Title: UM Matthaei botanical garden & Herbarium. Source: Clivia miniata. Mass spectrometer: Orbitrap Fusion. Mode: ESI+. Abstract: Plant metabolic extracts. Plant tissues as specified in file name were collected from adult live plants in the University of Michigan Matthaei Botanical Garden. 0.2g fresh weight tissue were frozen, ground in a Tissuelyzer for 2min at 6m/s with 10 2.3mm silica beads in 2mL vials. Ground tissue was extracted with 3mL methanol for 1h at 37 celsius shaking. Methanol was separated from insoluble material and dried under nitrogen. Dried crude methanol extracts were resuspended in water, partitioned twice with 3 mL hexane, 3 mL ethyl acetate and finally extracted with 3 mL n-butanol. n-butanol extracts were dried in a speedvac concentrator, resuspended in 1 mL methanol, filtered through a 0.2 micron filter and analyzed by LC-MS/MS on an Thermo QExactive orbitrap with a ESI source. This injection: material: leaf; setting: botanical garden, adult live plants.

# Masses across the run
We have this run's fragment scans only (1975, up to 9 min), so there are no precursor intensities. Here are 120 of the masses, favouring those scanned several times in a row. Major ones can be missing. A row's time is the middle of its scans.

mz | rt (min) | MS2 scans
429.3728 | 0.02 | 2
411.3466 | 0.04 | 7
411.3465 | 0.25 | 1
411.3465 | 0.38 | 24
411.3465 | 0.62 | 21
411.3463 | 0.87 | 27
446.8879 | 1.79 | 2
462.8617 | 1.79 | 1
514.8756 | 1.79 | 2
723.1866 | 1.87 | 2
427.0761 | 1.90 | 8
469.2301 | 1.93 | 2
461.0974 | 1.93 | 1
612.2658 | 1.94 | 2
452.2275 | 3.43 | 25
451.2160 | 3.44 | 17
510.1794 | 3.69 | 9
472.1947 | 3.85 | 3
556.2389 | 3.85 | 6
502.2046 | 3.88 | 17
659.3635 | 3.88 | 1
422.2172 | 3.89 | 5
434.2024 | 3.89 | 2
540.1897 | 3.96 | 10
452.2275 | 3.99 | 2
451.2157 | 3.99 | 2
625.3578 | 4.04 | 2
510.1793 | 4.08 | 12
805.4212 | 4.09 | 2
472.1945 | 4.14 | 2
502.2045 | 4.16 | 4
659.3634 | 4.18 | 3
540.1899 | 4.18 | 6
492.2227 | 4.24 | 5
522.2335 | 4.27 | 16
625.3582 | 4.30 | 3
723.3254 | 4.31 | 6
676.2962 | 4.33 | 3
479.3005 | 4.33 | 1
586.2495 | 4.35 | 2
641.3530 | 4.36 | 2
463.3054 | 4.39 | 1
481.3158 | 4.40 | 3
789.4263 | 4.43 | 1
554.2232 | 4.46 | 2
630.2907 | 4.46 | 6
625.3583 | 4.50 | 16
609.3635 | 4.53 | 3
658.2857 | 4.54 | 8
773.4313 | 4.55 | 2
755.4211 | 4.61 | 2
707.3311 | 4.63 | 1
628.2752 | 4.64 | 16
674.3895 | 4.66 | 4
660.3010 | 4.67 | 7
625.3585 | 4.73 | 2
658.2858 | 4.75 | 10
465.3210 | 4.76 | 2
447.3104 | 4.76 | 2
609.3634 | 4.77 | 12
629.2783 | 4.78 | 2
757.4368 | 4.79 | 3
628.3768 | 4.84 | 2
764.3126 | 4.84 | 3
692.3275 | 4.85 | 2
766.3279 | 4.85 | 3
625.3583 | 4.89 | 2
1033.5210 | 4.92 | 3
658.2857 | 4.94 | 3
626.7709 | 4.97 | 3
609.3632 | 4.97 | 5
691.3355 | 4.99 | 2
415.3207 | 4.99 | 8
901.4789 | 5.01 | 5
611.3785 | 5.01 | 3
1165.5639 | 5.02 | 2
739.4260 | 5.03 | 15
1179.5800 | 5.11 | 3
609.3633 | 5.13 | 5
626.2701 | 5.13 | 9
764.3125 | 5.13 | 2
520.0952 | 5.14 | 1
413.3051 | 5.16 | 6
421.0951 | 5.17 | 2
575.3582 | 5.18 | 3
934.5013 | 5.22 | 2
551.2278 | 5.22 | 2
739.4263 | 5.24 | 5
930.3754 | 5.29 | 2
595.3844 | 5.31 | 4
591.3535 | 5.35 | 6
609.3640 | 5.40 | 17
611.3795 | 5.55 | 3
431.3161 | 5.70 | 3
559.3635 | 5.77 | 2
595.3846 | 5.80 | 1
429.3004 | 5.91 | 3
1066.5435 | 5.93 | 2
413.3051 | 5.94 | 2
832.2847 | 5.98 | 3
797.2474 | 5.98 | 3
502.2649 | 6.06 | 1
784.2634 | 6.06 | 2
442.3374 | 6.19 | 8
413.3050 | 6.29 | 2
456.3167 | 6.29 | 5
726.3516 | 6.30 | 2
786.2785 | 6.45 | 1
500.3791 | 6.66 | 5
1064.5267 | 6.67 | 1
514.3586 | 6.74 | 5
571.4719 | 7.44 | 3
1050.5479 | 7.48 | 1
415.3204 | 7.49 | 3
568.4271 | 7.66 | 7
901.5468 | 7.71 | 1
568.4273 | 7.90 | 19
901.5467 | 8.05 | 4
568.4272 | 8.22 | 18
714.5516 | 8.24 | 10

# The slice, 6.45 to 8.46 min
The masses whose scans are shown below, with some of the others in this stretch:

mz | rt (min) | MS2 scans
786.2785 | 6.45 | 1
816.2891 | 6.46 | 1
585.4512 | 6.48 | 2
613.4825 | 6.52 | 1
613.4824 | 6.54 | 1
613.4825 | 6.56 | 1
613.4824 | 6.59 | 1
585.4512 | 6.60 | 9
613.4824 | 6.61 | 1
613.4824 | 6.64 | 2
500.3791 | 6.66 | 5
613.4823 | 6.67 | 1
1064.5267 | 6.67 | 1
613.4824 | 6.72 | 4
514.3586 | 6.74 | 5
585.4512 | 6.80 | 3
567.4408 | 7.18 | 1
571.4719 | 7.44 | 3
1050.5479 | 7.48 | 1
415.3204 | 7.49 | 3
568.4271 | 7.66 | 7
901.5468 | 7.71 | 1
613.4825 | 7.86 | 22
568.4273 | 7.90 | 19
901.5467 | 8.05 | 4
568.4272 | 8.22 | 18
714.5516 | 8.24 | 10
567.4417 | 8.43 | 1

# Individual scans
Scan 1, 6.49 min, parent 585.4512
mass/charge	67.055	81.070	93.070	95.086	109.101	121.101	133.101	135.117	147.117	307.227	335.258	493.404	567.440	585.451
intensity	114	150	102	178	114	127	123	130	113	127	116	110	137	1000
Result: The ion is C37H61O5+. Confidence 0.96.
Annotated peaks: m/z 67.055 C5H7+; m/z 81.070 C6H9+; m/z 93.070 C7H9+; m/z 95.086 C7H11+; m/z 109.101 C8H13+; m/z 121.101 C9H13+; m/z 133.101 C10H13+; m/z 135.117 C10H15+; m/z 147.117 C11H15+; m/z 307.227 C19H31O3+; m/z 335.258 C21H35O3+; m/z 493.404 C34H53O2+ loss of C3H8O3; m/z 567.440 C37H59O4+ loss of H2O; m/z 585.451 C37H61O5+ precursor

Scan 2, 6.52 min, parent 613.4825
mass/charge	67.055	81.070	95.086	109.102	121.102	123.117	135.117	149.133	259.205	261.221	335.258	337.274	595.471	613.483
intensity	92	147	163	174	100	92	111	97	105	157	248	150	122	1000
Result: The ion is C39H65O5+. Confidence 1.00. Likely class: Glycerolipids.
Annotated peaks: m/z 67.055 C5H7+; m/z 81.070 C6H9+; m/z 95.086 C7H11+; m/z 109.102 C8H13+; m/z 121.102 C9H13+; m/z 123.117 C9H15+; m/z 135.117 C10H15+; m/z 149.133 C11H17+; m/z 259.205 C18H27O+; m/z 261.221 C18H29O+; m/z 335.258 C21H35O3+; m/z 337.274 C21H37O3+; m/z 595.471 C39H63O4+ loss of H2O; m/z 613.483 C39H65O5+ precursor

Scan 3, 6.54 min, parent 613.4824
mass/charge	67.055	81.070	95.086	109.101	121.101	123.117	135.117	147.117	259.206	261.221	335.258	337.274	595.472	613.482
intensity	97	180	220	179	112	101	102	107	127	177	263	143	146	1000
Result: The ion is C39H65O5+. Confidence 1.00. Likely class: Glycerolipids.
Annotated peaks: m/z 67.055 C5H7+; m/z 81.070 C6H9+; m/z 95.086 C7H11+; m/z 109.101 C8H13+; m/z 121.101 C9H13+; m/z 123.117 C9H15+; m/z 135.117 C10H15+; m/z 147.117 C11H15+; m/z 259.206 C18H27O+; m/z 261.221 C18H29O+; m/z 335.258 C21H35O3+; m/z 337.274 C21H37O3+; m/z 595.472 C39H63O4+ loss of H2O; m/z 613.482 C39H65O5+ precursor

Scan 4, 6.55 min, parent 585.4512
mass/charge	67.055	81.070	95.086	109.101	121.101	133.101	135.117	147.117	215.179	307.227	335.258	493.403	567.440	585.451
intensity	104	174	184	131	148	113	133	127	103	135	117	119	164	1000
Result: The ion is C37H61O5+. Confidence 0.99. Likely class: Glycerolipids.
Annotated peaks: m/z 67.055 C5H7+; m/z 81.070 C6H9+; m/z 95.086 C7H11+; m/z 109.101 C8H13+; m/z 121.101 C9H13+; m/z 133.101 C10H13+; m/z 135.117 C10H15+; m/z 147.117 C11H15+; m/z 215.179 C16H23+; m/z 307.227 C19H31O3+; m/z 335.258 C21H35O3+; m/z 493.403 C34H53O2+ loss of C3H8O3; m/z 567.440 C37H59O4+ loss of H2O; m/z 585.451 C37H61O5+ precursor

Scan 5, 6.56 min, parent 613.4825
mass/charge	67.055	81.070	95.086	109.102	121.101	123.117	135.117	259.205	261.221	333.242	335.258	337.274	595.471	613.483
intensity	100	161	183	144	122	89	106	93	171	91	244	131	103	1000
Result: The ion is C39H65O5+. Confidence 1.00. Likely class: Glycerolipids.
Annotated peaks: m/z 67.055 C5H7+; m/z 81.070 C6H9+; m/z 95.086 C7H11+; m/z 109.102 C8H13+; m/z 121.101 C9H13+; m/z 123.117 C9H15+; m/z 135.117 C10H15+; m/z 259.205 C18H27O+; m/z 261.221 C18H29O+; m/z 333.242 C21H33O3+; m/z 335.258 C21H35O3+; m/z 337.274 C21H37O3+; m/z 595.471 C39H63O4+ loss of H2O; m/z 613.483 C39H65O5+ precursor

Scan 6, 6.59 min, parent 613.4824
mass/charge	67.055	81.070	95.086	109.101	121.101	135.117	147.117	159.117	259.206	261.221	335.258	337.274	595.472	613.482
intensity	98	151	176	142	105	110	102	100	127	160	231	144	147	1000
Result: The ion is C39H65O5+. Confidence 1.00. Likely class: Glycerolipids.
Annotated peaks: m/z 67.055 C5H7+; m/z 81.070 C6H9+; m/z 95.086 C7H11+; m/z 109.101 C8H13+; m/z 121.101 C9H13+; m/z 135.117 C10H15+; m/z 147.117 C11H15+; m/z 159.117 C12H15+; m/z 259.206 C18H27O+; m/z 261.221 C18H29O+; m/z 335.258 C21H35O3+; m/z 337.274 C21H37O3+; m/z 595.472 C39H63O4+ loss of H2O; m/z 613.482 C39H65O5+ precursor

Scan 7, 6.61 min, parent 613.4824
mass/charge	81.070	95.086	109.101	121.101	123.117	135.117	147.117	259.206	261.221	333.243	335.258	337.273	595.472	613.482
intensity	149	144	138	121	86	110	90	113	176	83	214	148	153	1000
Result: The ion is C39H65O5+. Confidence 1.00. Likely class: Glycerolipids.
Annotated peaks: m/z 81.070 C6H9+; m/z 95.086 C7H11+; m/z 109.101 C8H13+; m/z 121.101 C9H13+; m/z 123.117 C9H15+; m/z 135.117 C10H15+; m/z 147.117 C11H15+; m/z 259.206 C18H27O+; m/z 261.221 C18H29O+; m/z 333.243 C21H33O3+; m/z 335.258 C21H35O3+; m/z 337.273 C21H37O3+; m/z 595.472 C39H63O4+ loss of H2O; m/z 613.482 C39H65O5+ precursor

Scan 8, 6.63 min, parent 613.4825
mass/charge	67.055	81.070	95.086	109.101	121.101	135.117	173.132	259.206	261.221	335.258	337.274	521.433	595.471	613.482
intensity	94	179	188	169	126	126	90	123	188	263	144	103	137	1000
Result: The ion is C39H65O5+. Confidence 1.00. Likely class: Glycerolipids.
Annotated peaks: m/z 67.055 C5H7+; m/z 81.070 C6H9+; m/z 95.086 C7H11+; m/z 109.101 C8H13+; m/z 121.101 C9H13+; m/z 135.117 C10H15+; m/z 173.132 C13H17+; m/z 259.206 C18H27O+; m/z 261.221 C18H29O+; m/z 335.258 C21H35O3+; m/z 337.274 C21H37O3+; m/z 521.433 C36H57O2+ loss of C3H8O3; m/z 595.471 C39H63O4+ loss of H2O; m/z 613.482 C39H65O5+ precursor

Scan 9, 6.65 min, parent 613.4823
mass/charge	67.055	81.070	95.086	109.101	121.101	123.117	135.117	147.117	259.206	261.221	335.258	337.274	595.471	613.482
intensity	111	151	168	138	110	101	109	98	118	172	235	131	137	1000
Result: The ion is C39H65O5+. Confidence 1.00. Likely class: Glycerolipids.
Annotated peaks: m/z 67.055 C5H7+; m/z 81.070 C6H9+; m/z 95.086 C7H11+; m/z 109.101 C8H13+; m/z 121.101 C9H13+; m/z 123.117 C9H15+; m/z 135.117 C10H15+; m/z 147.117 C11H15+; m/z 259.206 C18H27O+; m/z 261.221 C18H29O+; m/z 335.258 C21H35O3+; m/z 337.274 C21H37O3+; m/z 595.471 C39H63O4+ loss of H2O; m/z 613.482 C39H65O5+ precursor

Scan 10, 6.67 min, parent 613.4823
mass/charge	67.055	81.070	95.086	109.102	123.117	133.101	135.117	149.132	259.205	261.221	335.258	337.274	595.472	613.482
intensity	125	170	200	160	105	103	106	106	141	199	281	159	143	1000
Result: The ion is C39H65O5+. Confidence 1.00. Likely class: Glycerolipids.
Annotated peaks: m/z 67.055 C5H7+; m/z 81.070 C6H9+; m/z 95.086 C7H11+; m/z 109.102 C8H13+; m/z 123.117 C9H15+; m/z 133.101 C10H13+; m/z 135.117 C10H15+; m/z 149.132 C11H17+; m/z 259.205 C18H27O+; m/z 261.221 C18H29O+; m/z 335.258 C21H35O3+; m/z 337.274 C21H37O3+; m/z 595.472 C39H63O4+ loss of H2O; m/z 613.482 C39H65O5+ precursor

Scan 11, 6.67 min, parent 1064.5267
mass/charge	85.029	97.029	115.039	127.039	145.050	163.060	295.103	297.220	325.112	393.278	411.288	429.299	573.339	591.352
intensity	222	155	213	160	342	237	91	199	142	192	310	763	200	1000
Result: [M+NH4]+ of C50H78O23; a weak lead is CC1CCC2(OC1)OC1CC3C4CC=C5CC(OC6OC(CO)C(OC7OC(CO)C(O)C(OC8OCC(O)C(O)C8O)C7OC7OC(CO)C(O)C(O)C7O)C(O)C6O)CCC5(C)C4CC(=O)C3(C)C1C2C or something close to it. Confidence 0.52. Likely class: Steroids and steroid derivatives.
Annotated peaks: m/z 85.029 C4H5O2+; m/z 97.029 C5H5O2+; m/z 115.039 C5H7O3+; m/z 127.039 C6H7O3+; m/z 145.050 C6H9O4+; m/z 163.060 C6H11O5+; m/z 295.103 C11H19O9+; m/z 297.220 C21H29O+; m/z 325.112 C12H21O10+; m/z 393.278 C27H37O2+; m/z 411.288 C27H39O3+; m/z 429.299 C27H41O4+; m/z 591.352 C33H51O9+

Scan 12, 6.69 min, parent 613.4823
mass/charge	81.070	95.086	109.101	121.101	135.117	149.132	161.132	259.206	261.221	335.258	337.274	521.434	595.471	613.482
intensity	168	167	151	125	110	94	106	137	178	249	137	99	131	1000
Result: The ion is C39H65O5+. Confidence 1.00. Likely class: Glycerolipids.
Annotated peaks: m/z 81.070 C6H9+; m/z 95.086 C7H11+; m/z 109.101 C8H13+; m/z 121.101 C9H13+; m/z 135.117 C10H15+; m/z 149.132 C11H17+; m/z 161.132 C12H17+; m/z 259.206 C18H27O+; m/z 261.221 C18H29O+; m/z 335.258 C21H35O3+; m/z 337.274 C21H37O3+; m/z 521.434 C36H57O2+ loss of C3H8O3; m/z 595.471 C39H63O4+ loss of H2O; m/z 613.482 C39H65O5+ precursor

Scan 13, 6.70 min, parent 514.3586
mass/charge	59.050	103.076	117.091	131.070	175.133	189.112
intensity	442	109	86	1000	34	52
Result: Likely formula C24H48O10 ([M+NH4]+, ion C24H52NO10+). Confidence 0.98.
Annotated peaks: m/z 59.050 C3H7O+; m/z 103.076 C5H11O2+; m/z 117.091 C6H13O2+; m/z 131.070 C6H11O3+; m/z 189.112 C9H17O4+
Possible structures for C24H48O10 [M+NH4]+ (probability): CC(O)COC(C)COC(C)COC(C)COC(C)COC(C)COC(C)COC(C)C(=O)O (in silico) 16%; CC(O)COC(C)COC(C)COC(C)C(=O)OC(C)COC(C)COC(C)COC(C)CO 8%; CC(O)COC(C)COC(C)COC(C)COC(C)COC(C)COC(C)COCCC(=O)O 4%; something else 72%

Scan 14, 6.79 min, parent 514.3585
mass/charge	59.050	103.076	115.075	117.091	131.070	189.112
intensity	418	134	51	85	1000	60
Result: Likely formula C24H48O10 ([M+NH4]+, ion C24H52NO10+). Confidence 0.98.
Annotated peaks: m/z 59.050 C3H7O+; m/z 103.076 C5H11O2+; m/z 115.075 C6H11O2+; m/z 117.091 C6H13O2+; m/z 131.070 C6H11O3+; m/z 189.112 C9H17O4+
Possible structures for C24H48O10 [M+NH4]+ (probability): CC(O)COC(C)COC(C)COC(C)COC(C)COC(C)COC(C)COC(C)C(=O)O (in silico) 16%; CC(O)COC(C)COC(C)COC(C)C(=O)OC(C)COC(C)COC(C)COC(C)CO 8%; CC(O)COC(C)COC(C)COC(C)COC(C)COC(C)COC(C)COCCC(=O)O 4%; something else 72%

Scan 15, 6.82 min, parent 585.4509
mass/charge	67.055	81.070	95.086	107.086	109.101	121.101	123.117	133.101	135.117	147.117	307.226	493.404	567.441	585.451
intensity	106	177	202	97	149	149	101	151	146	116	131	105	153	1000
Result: The ion is C37H61O5+. Confidence 0.96.
Annotated peaks: m/z 67.055 C5H7+; m/z 81.070 C6H9+; m/z 95.086 C7H11+; m/z 107.086 C8H11+; m/z 109.101 C8H13+; m/z 121.101 C9H13+; m/z 123.117 C9H15+; m/z 133.101 C10H13+; m/z 135.117 C10H15+; m/z 147.117 C11H15+; m/z 307.226 C19H31O3+; m/z 493.404 C34H53O2+ loss of C3H8O3; m/z 567.441 C37H59O4+ loss of H2O; m/z 585.451 C37H61O5+ precursor

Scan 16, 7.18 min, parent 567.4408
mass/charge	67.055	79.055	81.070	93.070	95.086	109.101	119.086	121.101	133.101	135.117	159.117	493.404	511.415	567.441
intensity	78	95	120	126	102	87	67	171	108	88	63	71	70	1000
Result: The ion is C37H59O4+. Confidence 0.99.
Annotated peaks: m/z 67.055 C5H7+; m/z 79.055 C6H7+; m/z 81.070 C6H9+; m/z 93.070 C7H9+; m/z 95.086 C7H11+; m/z 109.101 C8H13+; m/z 119.086 C9H11+; m/z 121.101 C9H13+; m/z 133.101 C10H13+; m/z 135.117 C10H15+; m/z 159.117 C12H15+; m/z 493.404 C34H53O2+ loss of C3H6O2; m/z 511.415 C34H55O3+ loss of C3H4O; m/z 567.441 C37H59O4+ precursor

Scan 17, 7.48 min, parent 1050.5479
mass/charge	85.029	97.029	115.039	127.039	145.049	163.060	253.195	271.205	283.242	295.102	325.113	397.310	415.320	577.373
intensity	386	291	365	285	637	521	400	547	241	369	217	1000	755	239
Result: Likely formula C50H80O22 ([M+NH4]+, ion C50H84NO22+). Confidence 0.99. Likely class: Steroids and steroid derivatives.
Annotated peaks: m/z 85.029 C4H5O2+; m/z 97.029 C5H5O2+; m/z 115.039 C5H7O3+; m/z 127.039 C6H7O3+; m/z 145.049 C6H9O4+; m/z 163.060 C6H11O5+; m/z 253.195 C19H25+; m/z 271.205 C19H27O+; m/z 283.242 C21H31+; m/z 295.102 C11H19O9+; m/z 325.113 C12H21O10+; m/z 397.310 C27H41O2+; m/z 415.320 C27H43O3+
Possible structures for C50H80O22 [M+NH4]+ (probability): CC1CCC2(OC1)OC1CC3C4CC=C5CC(OC6OC(CO)C(OC7OC(CO)C(O)C(OC8OCC(O)C(O)C8O)C7OC7OC(CO)C(O)C(O)C7O)C(O)C6O)CCC5(C)C4CCC3(C)C1C2C 14%; CC1CCC2(OC1)OC1CC3C4CC=C5CC(OC6OC(CO)C(OC7OC(CO)C(O)C(OC8OC(CO)C(O)C8O)C7OC7OC(CO)C(O)C(O)C7O)C(O)C6O)CCC5(C)C4CCC3(C)C1C2C 4%; something else 82%

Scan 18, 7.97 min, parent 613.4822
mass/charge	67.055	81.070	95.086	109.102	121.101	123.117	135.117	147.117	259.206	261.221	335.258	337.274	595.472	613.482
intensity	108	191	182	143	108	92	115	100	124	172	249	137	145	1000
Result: Likely formula C39H64O5 ([M+H]+, ion C39H65O5+). Confidence 0.98. Likely class: Glycerolipids.
Annotated peaks: m/z 67.055 C5H7+; m/z 81.070 C6H9+; m/z 95.086 C7H11+; m/z 109.102 C8H13+; m/z 121.101 C9H13+; m/z 123.117 C9H15+; m/z 135.117 C10H15+; m/z 147.117 C11H15+; m/z 259.206 C18H27O+; m/z 261.221 C18H29O+; m/z 335.258 C21H35O3+; m/z 337.274 C21H37O3+; m/z 595.472 C39H63O4+ loss of H2O; m/z 613.482 C39H65O5+ precursor

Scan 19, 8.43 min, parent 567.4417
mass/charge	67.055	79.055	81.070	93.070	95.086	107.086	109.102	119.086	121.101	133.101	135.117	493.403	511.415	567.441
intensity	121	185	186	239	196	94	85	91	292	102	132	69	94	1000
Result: The ion is C37H59O4+. Confidence 0.99.
Annotated peaks: m/z 67.055 C5H7+; m/z 79.055 C6H7+; m/z 81.070 C6H9+; m/z 93.070 C7H9+; m/z 95.086 C7H11+; m/z 107.086 C8H11+; m/z 109.102 C8H13+; m/z 119.086 C9H11+; m/z 121.101 C9H13+; m/z 133.101 C10H13+; m/z 135.117 C10H15+; m/z 493.403 C34H53O2+ loss of C3H6O2; m/z 511.415 C34H55O3+ loss of C3H4O; m/z 567.441 C37H59O4+ precursor

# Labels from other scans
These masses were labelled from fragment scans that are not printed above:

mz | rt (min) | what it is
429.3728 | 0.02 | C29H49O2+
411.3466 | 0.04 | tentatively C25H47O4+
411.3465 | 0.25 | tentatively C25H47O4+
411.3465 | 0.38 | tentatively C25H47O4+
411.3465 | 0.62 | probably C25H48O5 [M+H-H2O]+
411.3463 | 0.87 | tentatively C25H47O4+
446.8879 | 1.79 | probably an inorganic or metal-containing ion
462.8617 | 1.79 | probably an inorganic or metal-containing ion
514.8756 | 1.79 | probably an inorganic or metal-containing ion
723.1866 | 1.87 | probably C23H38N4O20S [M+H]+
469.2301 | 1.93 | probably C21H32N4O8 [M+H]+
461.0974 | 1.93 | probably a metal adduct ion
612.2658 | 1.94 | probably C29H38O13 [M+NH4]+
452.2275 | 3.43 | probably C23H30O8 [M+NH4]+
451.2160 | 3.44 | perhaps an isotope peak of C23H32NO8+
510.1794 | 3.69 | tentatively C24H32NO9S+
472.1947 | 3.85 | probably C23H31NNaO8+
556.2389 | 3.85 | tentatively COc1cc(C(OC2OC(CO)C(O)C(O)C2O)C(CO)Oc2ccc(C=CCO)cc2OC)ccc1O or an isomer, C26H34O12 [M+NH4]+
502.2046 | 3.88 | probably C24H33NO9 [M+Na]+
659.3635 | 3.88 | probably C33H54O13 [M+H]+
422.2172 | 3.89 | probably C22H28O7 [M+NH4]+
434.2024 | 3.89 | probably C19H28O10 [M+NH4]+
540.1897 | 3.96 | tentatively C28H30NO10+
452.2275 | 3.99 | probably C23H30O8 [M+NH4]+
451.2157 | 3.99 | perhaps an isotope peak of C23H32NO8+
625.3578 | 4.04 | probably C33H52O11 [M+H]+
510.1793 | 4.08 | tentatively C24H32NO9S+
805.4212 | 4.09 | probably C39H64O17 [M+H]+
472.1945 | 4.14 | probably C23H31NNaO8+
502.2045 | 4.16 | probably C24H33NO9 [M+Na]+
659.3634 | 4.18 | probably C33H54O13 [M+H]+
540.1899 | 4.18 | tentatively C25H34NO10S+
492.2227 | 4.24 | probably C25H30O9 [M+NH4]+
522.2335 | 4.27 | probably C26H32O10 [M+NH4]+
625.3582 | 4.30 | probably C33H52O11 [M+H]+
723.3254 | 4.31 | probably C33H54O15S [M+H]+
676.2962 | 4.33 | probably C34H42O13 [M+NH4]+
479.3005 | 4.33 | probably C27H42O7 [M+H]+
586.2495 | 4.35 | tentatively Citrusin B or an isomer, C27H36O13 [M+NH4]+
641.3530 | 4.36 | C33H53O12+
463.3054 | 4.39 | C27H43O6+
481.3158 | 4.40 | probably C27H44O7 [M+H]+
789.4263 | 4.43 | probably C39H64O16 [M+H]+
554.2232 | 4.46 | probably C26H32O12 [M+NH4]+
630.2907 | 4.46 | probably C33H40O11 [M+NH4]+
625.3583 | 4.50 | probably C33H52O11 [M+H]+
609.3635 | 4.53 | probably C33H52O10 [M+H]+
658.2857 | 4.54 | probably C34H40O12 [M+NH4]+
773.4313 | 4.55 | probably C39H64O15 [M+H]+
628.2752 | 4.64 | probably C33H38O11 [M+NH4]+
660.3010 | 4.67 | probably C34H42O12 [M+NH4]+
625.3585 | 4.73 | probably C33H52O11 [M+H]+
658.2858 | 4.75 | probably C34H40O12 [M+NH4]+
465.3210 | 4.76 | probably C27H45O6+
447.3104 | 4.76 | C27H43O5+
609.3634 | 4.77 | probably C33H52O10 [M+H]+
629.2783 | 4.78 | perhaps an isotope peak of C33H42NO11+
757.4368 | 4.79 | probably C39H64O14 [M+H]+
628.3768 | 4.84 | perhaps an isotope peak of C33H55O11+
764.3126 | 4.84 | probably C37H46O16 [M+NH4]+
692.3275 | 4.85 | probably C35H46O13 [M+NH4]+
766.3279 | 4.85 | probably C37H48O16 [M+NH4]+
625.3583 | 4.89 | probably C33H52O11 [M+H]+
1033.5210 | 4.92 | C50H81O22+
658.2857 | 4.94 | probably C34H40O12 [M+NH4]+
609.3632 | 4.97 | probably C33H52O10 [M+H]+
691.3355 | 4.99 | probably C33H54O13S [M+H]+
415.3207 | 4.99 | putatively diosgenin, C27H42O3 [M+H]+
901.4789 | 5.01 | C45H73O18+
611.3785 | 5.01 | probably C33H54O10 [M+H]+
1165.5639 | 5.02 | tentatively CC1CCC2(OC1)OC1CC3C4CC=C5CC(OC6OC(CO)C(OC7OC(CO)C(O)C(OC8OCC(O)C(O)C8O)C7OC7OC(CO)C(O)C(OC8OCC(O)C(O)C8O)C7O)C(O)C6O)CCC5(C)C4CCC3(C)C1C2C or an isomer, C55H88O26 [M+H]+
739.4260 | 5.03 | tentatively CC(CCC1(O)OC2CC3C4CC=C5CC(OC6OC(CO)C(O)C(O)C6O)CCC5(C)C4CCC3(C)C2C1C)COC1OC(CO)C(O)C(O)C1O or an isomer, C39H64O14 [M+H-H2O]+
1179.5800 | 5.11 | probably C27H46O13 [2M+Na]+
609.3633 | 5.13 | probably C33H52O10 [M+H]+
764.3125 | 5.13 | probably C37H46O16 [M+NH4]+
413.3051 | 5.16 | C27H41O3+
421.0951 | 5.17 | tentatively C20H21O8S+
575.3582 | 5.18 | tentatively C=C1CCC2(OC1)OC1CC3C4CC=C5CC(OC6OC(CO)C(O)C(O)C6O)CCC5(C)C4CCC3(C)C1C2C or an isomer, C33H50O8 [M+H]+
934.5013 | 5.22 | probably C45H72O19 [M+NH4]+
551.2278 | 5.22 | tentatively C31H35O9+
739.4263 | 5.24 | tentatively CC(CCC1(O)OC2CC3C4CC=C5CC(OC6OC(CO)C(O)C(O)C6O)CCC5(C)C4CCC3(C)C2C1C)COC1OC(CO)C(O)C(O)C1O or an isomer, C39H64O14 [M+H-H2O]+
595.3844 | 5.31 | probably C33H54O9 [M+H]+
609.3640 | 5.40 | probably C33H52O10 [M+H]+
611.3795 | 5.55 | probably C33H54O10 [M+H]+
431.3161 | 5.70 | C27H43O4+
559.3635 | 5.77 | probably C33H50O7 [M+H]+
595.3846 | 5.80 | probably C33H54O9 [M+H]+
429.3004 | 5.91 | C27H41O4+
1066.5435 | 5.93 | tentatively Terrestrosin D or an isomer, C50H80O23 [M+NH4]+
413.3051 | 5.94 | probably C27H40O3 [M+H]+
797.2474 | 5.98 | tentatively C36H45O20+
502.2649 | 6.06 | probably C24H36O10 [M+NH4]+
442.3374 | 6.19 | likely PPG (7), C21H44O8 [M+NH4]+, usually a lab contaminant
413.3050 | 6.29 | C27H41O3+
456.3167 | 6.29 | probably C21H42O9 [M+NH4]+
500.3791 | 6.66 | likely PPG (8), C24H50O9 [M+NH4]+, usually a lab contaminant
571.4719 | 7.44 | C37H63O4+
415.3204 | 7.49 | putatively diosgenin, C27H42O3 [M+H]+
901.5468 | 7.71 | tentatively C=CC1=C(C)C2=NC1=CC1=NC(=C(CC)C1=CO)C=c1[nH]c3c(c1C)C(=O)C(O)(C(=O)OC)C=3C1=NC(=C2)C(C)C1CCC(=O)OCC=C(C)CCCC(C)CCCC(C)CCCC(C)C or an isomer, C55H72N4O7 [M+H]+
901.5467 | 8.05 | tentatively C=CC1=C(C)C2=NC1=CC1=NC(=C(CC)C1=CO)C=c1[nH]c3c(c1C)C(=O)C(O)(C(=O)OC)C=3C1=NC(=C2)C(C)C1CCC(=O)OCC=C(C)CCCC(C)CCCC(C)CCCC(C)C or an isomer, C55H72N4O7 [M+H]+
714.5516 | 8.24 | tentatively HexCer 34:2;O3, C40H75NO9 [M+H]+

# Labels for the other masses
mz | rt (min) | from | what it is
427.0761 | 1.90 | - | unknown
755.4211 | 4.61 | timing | probably [M+H-H2O]+ of the molecule that gives 773.4313 (C39H64O15)
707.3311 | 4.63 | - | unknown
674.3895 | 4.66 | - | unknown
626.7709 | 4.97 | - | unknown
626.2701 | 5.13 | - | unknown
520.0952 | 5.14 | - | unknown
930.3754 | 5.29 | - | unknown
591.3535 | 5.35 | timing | probably [M+H-H2O]+ of the molecule that gives 609.3640 (C33H52O10)
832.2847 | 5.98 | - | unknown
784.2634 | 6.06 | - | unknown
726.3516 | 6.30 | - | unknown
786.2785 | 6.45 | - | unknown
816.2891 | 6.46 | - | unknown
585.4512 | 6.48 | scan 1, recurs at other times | C37H61O5+ (perhaps background, or a peak's tail)
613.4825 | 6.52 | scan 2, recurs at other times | C39H65O5+ (perhaps background, or a peak's tail)
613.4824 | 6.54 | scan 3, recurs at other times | C39H65O5+ (perhaps background, or a peak's tail)
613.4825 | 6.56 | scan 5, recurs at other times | C39H65O5+ (perhaps background, or a peak's tail)
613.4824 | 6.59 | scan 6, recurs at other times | C39H65O5+ (perhaps background, or a peak's tail)
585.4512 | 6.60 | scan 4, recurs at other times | C37H61O5+ (perhaps background, or a peak's tail)
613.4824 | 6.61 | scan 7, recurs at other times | C39H65O5+ (perhaps background, or a peak's tail)
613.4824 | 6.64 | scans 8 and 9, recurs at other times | C39H65O5+ (perhaps background, or a peak's tail)
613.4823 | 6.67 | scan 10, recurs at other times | C39H65O5+ (perhaps background, or a peak's tail)
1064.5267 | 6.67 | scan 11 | tentatively CC1CCC2(OC1)OC1CC3C4CC=C5CC(OC6OC(CO)C(OC7OC(CO)C(O)C(OC8OCC(O)C(O)C8O)C7OC7OC(CO)C(O)C(O)C7O)C(O)C6O)CCC5(C)C4CC(=O)C3(C)C1C2C or an isomer, C50H78O23 [M+NH4]+
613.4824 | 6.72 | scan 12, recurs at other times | C39H65O5+ (perhaps background, or a peak's tail)
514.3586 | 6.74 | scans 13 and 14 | probably C24H48O10 [M+NH4]+
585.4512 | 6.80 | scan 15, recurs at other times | C37H61O5+ (perhaps background, or a peak's tail)
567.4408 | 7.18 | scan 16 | C37H59O4+
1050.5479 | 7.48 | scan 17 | probably C50H80O22 [M+NH4]+
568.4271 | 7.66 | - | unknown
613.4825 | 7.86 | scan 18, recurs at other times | probably C39H64O5 [M+H]+ (perhaps background, or a peak's tail)
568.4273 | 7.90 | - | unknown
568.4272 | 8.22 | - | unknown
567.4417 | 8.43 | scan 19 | C37H59O4+

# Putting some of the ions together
- At 4.55 min, 2 masses probably come from one molecule, C39H64O15: 773.4313 [M+H]+ and 755.4211 [M+H-H2O]+.
- At 5.40 min, 2 masses probably come from one molecule, C33H52O10: 609.3640 [M+H]+ and 591.3535 [M+H-H2O]+.